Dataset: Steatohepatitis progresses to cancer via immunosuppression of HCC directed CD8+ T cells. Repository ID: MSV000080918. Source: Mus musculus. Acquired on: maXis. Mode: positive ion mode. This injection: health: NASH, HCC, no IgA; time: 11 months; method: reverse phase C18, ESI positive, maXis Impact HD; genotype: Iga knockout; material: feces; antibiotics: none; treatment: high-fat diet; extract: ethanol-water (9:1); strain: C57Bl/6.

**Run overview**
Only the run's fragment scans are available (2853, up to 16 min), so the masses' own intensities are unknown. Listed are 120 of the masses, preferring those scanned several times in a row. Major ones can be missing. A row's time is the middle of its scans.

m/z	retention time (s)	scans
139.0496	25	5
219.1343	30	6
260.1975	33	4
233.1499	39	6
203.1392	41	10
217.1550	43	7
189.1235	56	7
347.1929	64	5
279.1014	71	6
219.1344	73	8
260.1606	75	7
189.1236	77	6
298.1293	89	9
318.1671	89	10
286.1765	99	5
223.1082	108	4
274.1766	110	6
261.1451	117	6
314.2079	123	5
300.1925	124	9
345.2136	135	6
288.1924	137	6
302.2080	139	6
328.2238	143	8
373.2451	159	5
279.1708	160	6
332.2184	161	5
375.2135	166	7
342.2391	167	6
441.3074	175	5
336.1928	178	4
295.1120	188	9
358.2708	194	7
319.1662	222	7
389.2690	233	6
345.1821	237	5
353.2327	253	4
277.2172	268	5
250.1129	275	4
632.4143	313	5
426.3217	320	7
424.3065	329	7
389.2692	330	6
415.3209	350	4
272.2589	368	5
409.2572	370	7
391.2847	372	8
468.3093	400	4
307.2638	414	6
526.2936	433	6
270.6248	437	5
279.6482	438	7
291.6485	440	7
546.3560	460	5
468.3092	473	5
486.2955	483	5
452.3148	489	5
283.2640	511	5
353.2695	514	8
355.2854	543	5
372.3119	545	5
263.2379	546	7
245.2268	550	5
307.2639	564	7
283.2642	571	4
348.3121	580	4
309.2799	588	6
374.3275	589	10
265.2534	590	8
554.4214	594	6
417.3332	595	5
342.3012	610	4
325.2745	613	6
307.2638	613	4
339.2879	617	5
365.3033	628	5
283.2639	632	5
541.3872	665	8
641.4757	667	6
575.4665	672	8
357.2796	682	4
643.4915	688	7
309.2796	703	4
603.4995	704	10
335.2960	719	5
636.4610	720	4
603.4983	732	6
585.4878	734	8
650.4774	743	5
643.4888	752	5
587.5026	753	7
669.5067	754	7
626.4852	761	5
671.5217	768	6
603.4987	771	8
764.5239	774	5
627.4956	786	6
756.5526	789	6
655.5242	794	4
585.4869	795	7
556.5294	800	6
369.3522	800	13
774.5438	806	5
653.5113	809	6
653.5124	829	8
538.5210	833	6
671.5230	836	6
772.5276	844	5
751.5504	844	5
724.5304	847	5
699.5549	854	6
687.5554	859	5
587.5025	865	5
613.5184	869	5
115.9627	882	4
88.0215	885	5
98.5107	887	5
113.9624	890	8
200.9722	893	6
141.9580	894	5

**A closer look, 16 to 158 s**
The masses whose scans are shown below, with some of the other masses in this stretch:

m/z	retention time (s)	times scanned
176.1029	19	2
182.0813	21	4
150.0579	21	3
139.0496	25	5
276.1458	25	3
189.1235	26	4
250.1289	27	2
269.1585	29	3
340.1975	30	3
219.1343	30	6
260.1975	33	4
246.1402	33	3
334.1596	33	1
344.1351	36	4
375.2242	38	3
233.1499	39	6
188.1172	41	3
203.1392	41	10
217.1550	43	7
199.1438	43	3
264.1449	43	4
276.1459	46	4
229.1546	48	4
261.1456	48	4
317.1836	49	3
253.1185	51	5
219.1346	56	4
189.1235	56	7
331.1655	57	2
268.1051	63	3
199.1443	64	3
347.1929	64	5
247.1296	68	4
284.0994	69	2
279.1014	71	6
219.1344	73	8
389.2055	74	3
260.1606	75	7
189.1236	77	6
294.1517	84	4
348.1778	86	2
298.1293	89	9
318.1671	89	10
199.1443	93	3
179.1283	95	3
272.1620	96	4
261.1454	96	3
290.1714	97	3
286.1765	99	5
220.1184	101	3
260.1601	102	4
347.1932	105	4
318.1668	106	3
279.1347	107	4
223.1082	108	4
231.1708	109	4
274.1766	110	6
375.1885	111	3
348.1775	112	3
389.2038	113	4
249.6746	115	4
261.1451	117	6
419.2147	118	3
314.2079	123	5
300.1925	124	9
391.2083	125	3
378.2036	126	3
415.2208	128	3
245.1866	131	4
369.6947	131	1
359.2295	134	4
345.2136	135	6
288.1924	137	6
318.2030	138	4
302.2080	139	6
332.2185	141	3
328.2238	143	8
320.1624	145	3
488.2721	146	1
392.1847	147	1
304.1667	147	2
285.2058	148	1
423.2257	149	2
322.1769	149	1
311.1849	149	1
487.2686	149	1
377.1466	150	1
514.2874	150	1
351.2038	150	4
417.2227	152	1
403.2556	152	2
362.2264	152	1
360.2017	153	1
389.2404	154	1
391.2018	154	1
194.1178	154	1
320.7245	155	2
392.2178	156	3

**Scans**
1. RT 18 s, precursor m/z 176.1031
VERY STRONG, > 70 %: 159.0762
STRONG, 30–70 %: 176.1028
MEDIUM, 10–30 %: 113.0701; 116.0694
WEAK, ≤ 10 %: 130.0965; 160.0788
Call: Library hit: Citrulline; C6H13N3O3; [M+H]+; NC(=O)NCCCC(N)C(=O)O.
Peaks: 113.0701 C5H9N2O+ (CH5NO2 lost); 116.0694 C5H10NO2+ (CH4N2O lost); 130.0965 C5H12N3O+ (CH2O2 lost); 159.0762 C6H11N2O3+ (NH3 lost); 176.1028 precursor

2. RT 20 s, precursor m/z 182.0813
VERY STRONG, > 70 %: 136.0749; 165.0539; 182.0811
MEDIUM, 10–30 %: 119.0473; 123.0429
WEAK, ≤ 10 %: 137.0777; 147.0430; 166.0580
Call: Neutral formula C9H11NO3 ([M+H]+); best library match Tyrosine, SMILES C(N)(Cc1ccc(O)cc1)C(=O)O.
Peaks: 123.0429 C7H7O2+ (C2H5NO lost); 136.0749 C8H10NO+ (CH2O2 lost); 147.0430 C9H7O2+ (H2O + NH3 lost); 165.0539 C9H9O3+ (NH3 lost); 182.0811 precursor

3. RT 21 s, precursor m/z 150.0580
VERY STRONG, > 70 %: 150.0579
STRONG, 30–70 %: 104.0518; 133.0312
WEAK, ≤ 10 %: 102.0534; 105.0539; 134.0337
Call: C5H11NO2S, seen as [M+H]+; assigned to Methionine, CSCCC(N)C(=O)O. Confidence 0.91. Class: Carboxylic acids and derivatives.
Peaks: 104.0518 C4H10NS+ (CH2O2 lost); 133.0312 C5H9O2S+ (NH3 lost); 150.0579 precursor
Chance of each structure for C5H11NO2S [M+H]+: Methionine, CSCCC(N)C(=O)O (91%); not listed (9%)

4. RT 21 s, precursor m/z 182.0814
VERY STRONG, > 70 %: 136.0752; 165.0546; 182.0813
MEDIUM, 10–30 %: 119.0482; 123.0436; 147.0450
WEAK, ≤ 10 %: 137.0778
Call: C9H11NO3, seen as [M+H]+. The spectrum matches Tyrosine, NC(Cc1ccc(O)cc1)C(=O)O (MSI level 2).
Peaks: 119.0482 C8H7O+ (CH5NO2 lost); 123.0436 C7H7O2+ (C2H5NO lost); 136.0752 C8H10NO+ (CH2O2 lost); 165.0546 C9H9O3+ (NH3 lost); 182.0813 precursor

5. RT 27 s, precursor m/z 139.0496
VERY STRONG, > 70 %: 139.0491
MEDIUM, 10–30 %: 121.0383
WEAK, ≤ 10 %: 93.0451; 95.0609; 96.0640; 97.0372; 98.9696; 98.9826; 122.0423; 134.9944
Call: Level 2: Urocanic acid | C6H6N2O2 | [M+H]+ | O=C(O)C=Cc1c[nH]cn1.
Peaks: 93.0451 C5H5N2+ (CH2O2 lost); 95.0609 C5H7N2+ (CO2 lost); 121.0383 C6H5N2O+ (H2O lost); 139.0491 precursor

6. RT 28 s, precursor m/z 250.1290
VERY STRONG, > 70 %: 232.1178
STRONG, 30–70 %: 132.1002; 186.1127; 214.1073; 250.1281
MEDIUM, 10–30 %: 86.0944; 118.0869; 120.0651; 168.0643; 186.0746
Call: Composition C10H20NO6+; not identified further. Confidence 0.96.
Peaks: 120.0651 C4H10NO3+ (C6H10O3 lost); 168.0643 C8H10NO3+; 186.0746 C8H12NO4+; 214.1073 C10H16NO4+ (2 H2O lost); 232.1178 C10H18NO5+ (H2O lost); 250.1281 precursor
Chance of each structure for C10H19NO6 [M+H]+: Conagenin, CC(O)C(C)C(O)C(=O)NC(C)(CO)C(=O)O (14%); not listed (86%)

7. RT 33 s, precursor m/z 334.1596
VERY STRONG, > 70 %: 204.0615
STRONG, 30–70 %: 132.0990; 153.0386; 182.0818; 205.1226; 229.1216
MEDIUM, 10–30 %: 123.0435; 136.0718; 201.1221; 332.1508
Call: Small ions: 123.0435 C7H7O2+. Formula: undetermined. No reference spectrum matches.

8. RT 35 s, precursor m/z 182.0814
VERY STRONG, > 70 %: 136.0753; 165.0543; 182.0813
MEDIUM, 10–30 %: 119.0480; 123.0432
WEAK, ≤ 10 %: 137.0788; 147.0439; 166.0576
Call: [M+H]+, C9H11NO3, NC(Cc1ccc(O)cc1)C(=O)O, Tyrosine [level 2]. Class: Organic acids and derivatives > Carboxylic acids and derivatives.
Peaks: 119.0480 C8H7O+ (CH5NO2 lost); 123.0432 C7H7O2+ (C2H5NO lost); 136.0753 C8H10NO+ (CH2O2 lost); 147.0439 C9H7O2+ (H2O + NH3 lost); 165.0543 C9H9O3+ (NH3 lost); 182.0813 precursor

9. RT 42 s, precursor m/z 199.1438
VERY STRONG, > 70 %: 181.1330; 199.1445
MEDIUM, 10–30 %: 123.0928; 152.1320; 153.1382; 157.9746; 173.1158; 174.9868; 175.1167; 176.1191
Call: Best ion formula, uncertain: C10H19N2O2+.

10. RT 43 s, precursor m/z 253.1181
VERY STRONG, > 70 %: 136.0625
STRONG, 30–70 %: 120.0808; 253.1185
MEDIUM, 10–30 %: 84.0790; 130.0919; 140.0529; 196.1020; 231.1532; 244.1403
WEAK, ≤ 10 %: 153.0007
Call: Best ion formula, uncertain: C12H17N2O4+. Confidence 0.57.
Peaks: 120.0808 C8H10N+ (C4H7NO4 lost); 136.0625 C7H8N2O+•; 253.1185 precursor

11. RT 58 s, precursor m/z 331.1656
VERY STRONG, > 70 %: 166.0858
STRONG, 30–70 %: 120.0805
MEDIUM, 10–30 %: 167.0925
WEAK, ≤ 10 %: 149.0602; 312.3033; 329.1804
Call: Composition C18H23N2O4+; not identified further. Confidence 1.00. Class: Carboxylic acids and derivatives.
Peaks: 120.0805 C8H10N+; 166.0858 C9H12NO2+ (C9H11NO2 lost); 167.0925 C9H13NO2+•

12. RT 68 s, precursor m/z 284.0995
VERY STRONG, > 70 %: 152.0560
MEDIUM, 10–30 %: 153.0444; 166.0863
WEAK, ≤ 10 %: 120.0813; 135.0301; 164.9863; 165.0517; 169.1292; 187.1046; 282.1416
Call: Likely formula C10H13N5O5 ([M+H]+, ion C10H14N5O5+). Confidence 0.82.
Peaks: 135.0301 C5H3N4O+ (C5H11NO4 lost); 152.0560 C5H6N5O+ (C5H8O4 lost)

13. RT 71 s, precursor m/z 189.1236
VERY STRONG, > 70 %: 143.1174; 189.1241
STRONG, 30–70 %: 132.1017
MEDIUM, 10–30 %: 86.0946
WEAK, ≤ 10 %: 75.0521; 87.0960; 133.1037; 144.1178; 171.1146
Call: [M+H]+ of Gly-Leu (C8H16N2O3); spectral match. CC(C)CC(NC(=O)CN)C(=O)O Regioisomers cannot be ruled out by MS2. Compound class: Organic acids and derivatives > Carboxylic acids and derivatives.
Peaks: 132.1017 C6H14NO2+ (C2H3NO lost); 143.1174 C7H15N2O+ (CH2O2 lost); 189.1241 precursor

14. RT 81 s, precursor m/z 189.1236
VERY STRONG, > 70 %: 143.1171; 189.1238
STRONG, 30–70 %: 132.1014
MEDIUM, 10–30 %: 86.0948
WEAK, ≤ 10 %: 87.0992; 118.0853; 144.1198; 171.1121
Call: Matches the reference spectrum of Gly-Leu. Formula C8H16N2O3, ion [M+H]+, structure CC(C)CC(NC(=O)CN)C(=O)O. A positional isomer or stereoisomer could give the same spectrum. Belongs to Organic acids and derivatives / Carboxylic acids and derivatives.
Peaks: 132.1014 C6H14NO2+ (C2H3NO lost); 143.1171 C7H15N2O+ (CH2O2 lost); 171.1121 C8H15N2O2+ (H2O lost); 189.1238 precursor

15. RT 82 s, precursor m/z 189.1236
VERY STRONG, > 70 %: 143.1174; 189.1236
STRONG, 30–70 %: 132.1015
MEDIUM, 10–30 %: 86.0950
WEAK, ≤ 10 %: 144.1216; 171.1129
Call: Composition C8H17N2O3+; not identified further. Confidence 1.00. Class: Carboxylic acids and derivatives.
Peaks: 132.1015 C6H14NO2+ (C2H3NO lost); 143.1174 C7H15N2O+ (CH2O2 lost); 171.1129 C8H15N2O2+ (H2O lost); 189.1236 precursor

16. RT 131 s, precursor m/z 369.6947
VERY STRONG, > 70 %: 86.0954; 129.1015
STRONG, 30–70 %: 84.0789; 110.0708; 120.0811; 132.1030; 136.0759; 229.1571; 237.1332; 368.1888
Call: Small ions: 136.0759 C8H10NO+, 110.0708 C5H8N3+, 86.0954 C5H12N+. Possible markers: 136.0759 (tyrosine immonium), 110.0708 (histidine immonium), 86.0954 (leucine or isoleucine immonium). Formula: undetermined. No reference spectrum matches.

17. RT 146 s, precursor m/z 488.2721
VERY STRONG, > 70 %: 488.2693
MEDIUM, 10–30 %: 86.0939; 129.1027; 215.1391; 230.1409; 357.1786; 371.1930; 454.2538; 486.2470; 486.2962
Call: Formula: undetermined. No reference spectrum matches.

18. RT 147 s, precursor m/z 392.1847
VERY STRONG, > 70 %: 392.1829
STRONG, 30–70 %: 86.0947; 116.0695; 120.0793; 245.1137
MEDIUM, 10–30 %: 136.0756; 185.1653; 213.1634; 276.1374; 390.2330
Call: Best ion formula, uncertain: C24H26NO4+. Possibly formed in the source.

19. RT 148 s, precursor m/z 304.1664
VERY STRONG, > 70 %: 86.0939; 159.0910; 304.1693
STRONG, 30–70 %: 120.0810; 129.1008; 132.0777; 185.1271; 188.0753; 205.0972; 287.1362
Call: Small ions: 159.0910 C10H11N2+, 120.0810 C8H10N+. Possible markers: 159.0910 (tryptophan immonium), 120.0810 (phenylalanine immonium). Formula: undetermined. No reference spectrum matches.

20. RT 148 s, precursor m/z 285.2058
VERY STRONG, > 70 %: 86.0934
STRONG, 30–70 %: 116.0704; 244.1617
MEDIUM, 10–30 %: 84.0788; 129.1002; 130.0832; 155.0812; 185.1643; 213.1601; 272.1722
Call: Formula: undetermined. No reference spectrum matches.

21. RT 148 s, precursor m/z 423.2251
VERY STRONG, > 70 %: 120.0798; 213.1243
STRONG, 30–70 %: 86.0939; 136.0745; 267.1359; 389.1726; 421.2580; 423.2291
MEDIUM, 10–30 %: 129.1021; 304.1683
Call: Best ion formula, uncertain: C20H31N4O6+. Confidence 0.59.
Peaks: 120.0798 C8H10N+; 129.1021 C6H13N2O+; 136.0745 C8H10NO+; 213.1243 C13H15N3+•; 267.1359 C18H19O2+; 304.1683 C19H20N4+•

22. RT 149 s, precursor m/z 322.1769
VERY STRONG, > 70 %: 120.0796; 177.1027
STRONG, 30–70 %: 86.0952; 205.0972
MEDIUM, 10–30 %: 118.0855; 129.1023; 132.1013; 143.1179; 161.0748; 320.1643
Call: Tentatively Gly-Phe-Val, CC(C)C(NC(=O)C(Cc1ccccc1)NC(=O)CN)C(=O)O or a related isomer (C16H23N3O4, [M+H]+). Confidence 0.52.
Peaks: 86.0952 C5H12N+; 118.0855 C5H12NO2+; 120.0796 C8H10N+; 129.1023 C6H13N2O+ (C10H11NO3 lost); 132.1013 C6H14NO2+ (C10H10N2O2 lost); 143.1179 C7H15N2O+ (C9H9NO3 lost); 205.0972 C11H13N2O2+ (C5H11NO2 lost)

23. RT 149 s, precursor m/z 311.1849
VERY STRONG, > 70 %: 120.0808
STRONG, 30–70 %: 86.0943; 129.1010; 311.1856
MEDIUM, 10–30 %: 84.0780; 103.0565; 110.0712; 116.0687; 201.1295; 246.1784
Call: Small ions: 120.0808 C8H10N+. Possible markers: 120.0808 (phenylalanine immonium). Formula: undetermined. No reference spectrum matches.

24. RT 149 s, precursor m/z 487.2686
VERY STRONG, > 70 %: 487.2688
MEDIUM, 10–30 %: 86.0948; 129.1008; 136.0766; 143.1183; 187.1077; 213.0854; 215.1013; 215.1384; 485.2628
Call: Formula: undetermined. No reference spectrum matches.

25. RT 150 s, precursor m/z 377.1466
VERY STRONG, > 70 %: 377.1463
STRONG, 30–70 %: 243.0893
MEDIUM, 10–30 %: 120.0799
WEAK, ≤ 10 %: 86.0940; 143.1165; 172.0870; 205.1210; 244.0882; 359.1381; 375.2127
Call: Small ions: 120.0799 C8H10N+. Possible markers: 120.0799 (phenylalanine immonium). Formula: undetermined. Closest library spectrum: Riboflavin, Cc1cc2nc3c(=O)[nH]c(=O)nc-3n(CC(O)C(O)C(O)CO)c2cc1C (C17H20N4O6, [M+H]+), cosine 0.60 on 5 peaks; too weak to name it.

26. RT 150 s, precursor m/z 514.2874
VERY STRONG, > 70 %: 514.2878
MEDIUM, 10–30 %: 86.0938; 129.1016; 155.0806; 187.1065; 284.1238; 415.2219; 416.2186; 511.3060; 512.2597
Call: Likely formula C23H39N5O8 ([M+H]+, ion C23H40N5O8+). This scan alone may not settle the call. Confidence 0.89.
Peaks: 129.1016 C6H13N2O+; 155.0806 C7H11N2O2+; 187.1065 C8H15N2O3+; 284.1238 C12H18N3O5+; 514.2878 precursor

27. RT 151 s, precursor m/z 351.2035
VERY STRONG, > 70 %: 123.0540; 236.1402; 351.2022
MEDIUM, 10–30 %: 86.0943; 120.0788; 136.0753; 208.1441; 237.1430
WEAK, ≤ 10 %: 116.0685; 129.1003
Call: Best ion formula, uncertain: C17H27N4O4+. Confidence 0.54.
Peaks: 123.0540 C6H7N2O+; 136.0753 C8H10NO+; 208.1441 C11H18N3O+ (C6H9NO3 lost); 236.1402 C14H20O3+•; 351.2022 precursor

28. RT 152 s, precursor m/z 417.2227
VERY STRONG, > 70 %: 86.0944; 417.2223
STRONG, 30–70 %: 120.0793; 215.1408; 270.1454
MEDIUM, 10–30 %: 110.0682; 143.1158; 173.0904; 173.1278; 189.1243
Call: Small ions: 173.1278 C8H17N2O2+, 173.0904 C7H13N2O3+. Formula: undetermined. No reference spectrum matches.

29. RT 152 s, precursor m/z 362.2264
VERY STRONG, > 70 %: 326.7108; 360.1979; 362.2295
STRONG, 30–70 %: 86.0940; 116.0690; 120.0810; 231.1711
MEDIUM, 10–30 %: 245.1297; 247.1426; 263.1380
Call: Small ions: 120.0810 C8H10N+. Possible markers: 120.0810 (phenylalanine immonium). Formula: undetermined. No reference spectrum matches.

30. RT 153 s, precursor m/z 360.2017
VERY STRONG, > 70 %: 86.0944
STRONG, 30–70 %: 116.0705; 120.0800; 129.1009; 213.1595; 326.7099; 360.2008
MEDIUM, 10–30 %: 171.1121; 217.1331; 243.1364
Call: Small ions: 171.1121 C8H15N2O2+, 120.0800 C8H10N+, 116.0705 C5H10NO2+. Possible markers: 120.0800 (phenylalanine immonium). Formula: undetermined. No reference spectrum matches.

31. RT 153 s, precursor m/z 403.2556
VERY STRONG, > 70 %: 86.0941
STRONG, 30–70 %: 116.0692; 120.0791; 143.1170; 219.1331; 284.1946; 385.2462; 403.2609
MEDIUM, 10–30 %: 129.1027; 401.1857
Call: Best ion formula, uncertain: C18H35N4O6+. Another ion of the same compound would help confirm this.

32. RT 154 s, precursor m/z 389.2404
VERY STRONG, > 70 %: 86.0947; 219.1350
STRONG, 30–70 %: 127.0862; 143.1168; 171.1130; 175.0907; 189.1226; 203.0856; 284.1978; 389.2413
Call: Likely formula C17H32N4O6 ([M+H]+, ion C17H33N4O6+). Confidence 0.77.
Peaks: 127.0862 C6H11N2O+; 143.1168 C7H15N2O+; 171.1130 C8H15N2O2+; 189.1226 C8H17N2O3+; 389.2413 precursor

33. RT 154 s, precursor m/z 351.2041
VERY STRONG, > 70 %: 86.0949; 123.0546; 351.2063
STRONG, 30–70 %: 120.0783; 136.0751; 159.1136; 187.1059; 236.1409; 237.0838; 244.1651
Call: Best ion formula, uncertain: C17H27N4O4+. This scan alone may not settle the call.

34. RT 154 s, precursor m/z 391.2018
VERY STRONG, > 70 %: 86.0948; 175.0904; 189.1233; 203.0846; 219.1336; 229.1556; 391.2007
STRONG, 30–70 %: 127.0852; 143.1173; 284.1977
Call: Likely formula C16H30N4O5S ([M+H]+, ion C16H31N4O5S+). Confidence 0.77.
Peaks: 127.0852 C6H11N2O+; 143.1173 C7H15N2O+; 189.1233 C8H17N2O3+; 219.1336 C9H19N2O4+ (C7H12N2OS lost); 229.1556 C14H19N3+•; 391.2007 precursor
Chance of each structure for C16H30N4O5S [M+H]+: CCC(C)C(NC(=O)CNC(=O)C(CCSC)NC(=O)C(C)N)C(=O)O (in silico) (6%); CCC(C)C(NC(=O)CNC(=O)C(CCSC)NC(=O)CCN)C(=O)O (6%); not listed (88%)

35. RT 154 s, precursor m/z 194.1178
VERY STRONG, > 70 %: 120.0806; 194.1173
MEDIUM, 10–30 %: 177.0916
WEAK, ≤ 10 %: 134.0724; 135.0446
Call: Likely formula C11H15NO2 ([M+H]+, ion C11H16NO2+). This scan alone may not settle the call. Confidence 0.83.
Peaks: 120.0806 C8H10N+ (C3H6O2 lost); 194.1173 precursor

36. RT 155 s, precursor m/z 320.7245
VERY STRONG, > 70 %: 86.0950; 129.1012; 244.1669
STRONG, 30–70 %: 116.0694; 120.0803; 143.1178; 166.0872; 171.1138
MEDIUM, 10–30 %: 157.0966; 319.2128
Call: Small ions: 120.0803 C8H10N+, 116.0694 C5H10NO2+. Possible markers: 120.0803 (phenylalanine immonium). Formula: undetermined. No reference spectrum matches.

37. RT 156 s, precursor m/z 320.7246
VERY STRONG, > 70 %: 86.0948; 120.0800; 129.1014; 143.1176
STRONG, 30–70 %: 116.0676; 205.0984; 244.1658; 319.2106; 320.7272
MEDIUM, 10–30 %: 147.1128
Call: Small ions: 120.0800 C8H10N+. Possible markers: 120.0800 (phenylalanine immonium). Formula: undetermined. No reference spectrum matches.

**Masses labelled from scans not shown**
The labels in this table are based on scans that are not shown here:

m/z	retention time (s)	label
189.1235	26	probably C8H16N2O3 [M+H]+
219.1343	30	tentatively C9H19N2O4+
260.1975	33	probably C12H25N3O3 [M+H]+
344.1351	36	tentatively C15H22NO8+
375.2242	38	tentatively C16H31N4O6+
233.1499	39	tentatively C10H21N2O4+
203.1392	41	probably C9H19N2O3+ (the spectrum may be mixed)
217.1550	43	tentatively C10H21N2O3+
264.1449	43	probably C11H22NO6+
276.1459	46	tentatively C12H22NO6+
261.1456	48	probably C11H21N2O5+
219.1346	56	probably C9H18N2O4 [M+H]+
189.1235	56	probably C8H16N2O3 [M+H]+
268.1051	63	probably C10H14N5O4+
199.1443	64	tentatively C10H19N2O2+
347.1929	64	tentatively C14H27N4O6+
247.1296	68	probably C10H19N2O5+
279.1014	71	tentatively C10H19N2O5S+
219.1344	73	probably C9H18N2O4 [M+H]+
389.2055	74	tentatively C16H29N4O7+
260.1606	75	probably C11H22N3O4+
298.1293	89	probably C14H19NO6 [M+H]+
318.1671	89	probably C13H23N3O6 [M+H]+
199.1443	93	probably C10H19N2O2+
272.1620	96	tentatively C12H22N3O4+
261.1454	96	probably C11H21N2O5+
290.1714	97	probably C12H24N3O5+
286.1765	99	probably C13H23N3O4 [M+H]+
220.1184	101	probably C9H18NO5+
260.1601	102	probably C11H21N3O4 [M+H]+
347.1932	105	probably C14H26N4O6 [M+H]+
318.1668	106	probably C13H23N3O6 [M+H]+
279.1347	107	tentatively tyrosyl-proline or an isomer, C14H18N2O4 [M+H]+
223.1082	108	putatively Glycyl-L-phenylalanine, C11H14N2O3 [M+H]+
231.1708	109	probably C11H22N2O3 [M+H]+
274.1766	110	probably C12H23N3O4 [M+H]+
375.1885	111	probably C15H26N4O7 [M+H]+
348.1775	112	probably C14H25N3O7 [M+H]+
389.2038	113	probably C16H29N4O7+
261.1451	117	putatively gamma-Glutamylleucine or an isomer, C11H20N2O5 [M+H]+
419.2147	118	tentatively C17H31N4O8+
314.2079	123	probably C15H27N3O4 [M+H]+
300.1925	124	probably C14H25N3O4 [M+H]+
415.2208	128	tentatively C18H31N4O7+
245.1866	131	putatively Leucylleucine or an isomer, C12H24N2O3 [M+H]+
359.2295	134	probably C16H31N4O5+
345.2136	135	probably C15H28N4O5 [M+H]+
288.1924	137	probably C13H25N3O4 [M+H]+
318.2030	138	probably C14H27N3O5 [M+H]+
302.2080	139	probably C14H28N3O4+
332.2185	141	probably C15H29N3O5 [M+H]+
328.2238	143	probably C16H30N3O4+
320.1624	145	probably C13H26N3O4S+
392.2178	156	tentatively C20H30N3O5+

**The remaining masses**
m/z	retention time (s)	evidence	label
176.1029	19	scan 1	putatively Citrulline, C6H13N3O3 [M+H]+
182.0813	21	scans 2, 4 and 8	putatively Tyrosine, C9H11NO3 [M+H]+
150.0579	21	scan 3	Methionine, C5H11NO2S [M+H]+
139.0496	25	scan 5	putatively Urocanic acid, C6H6N2O2 [M+H]+
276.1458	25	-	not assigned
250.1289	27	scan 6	C10H20NO6+
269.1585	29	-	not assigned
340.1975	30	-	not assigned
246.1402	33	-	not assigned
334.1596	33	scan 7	not assigned
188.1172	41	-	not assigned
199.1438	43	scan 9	tentatively C10H19N2O2+
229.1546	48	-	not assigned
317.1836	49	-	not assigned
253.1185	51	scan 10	tentatively C12H17N2O4+
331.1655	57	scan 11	C18H23N2O4+
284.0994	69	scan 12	probably C10H13N5O5 [M+H]+
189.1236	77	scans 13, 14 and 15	putatively Gly-Leu or an isomer, C8H16N2O3 [M+H]+
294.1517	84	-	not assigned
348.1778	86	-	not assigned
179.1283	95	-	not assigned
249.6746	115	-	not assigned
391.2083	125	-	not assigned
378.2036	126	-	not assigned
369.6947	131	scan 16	not assigned
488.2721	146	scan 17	not assigned
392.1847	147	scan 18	tentatively C24H26NO4+
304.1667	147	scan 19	not assigned
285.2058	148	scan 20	not assigned
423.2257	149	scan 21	tentatively C20H31N4O6+
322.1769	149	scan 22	tentatively Gly-Phe-Val or an isomer, C16H23N3O4 [M+H]+
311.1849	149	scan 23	not assigned
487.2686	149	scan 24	not assigned
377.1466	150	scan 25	not assigned
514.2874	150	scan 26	probably C23H39N5O8 [M+H]+
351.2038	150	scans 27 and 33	tentatively C17H27N4O4+
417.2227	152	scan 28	not assigned
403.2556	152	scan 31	tentatively C18H35N4O6+
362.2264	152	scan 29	not assigned
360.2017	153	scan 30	not assigned
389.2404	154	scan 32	probably C17H32N4O6 [M+H]+
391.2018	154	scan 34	probably C16H30N4O5S [M+H]+
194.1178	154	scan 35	probably C11H15NO2 [M+H]+
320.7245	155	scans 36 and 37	not assigned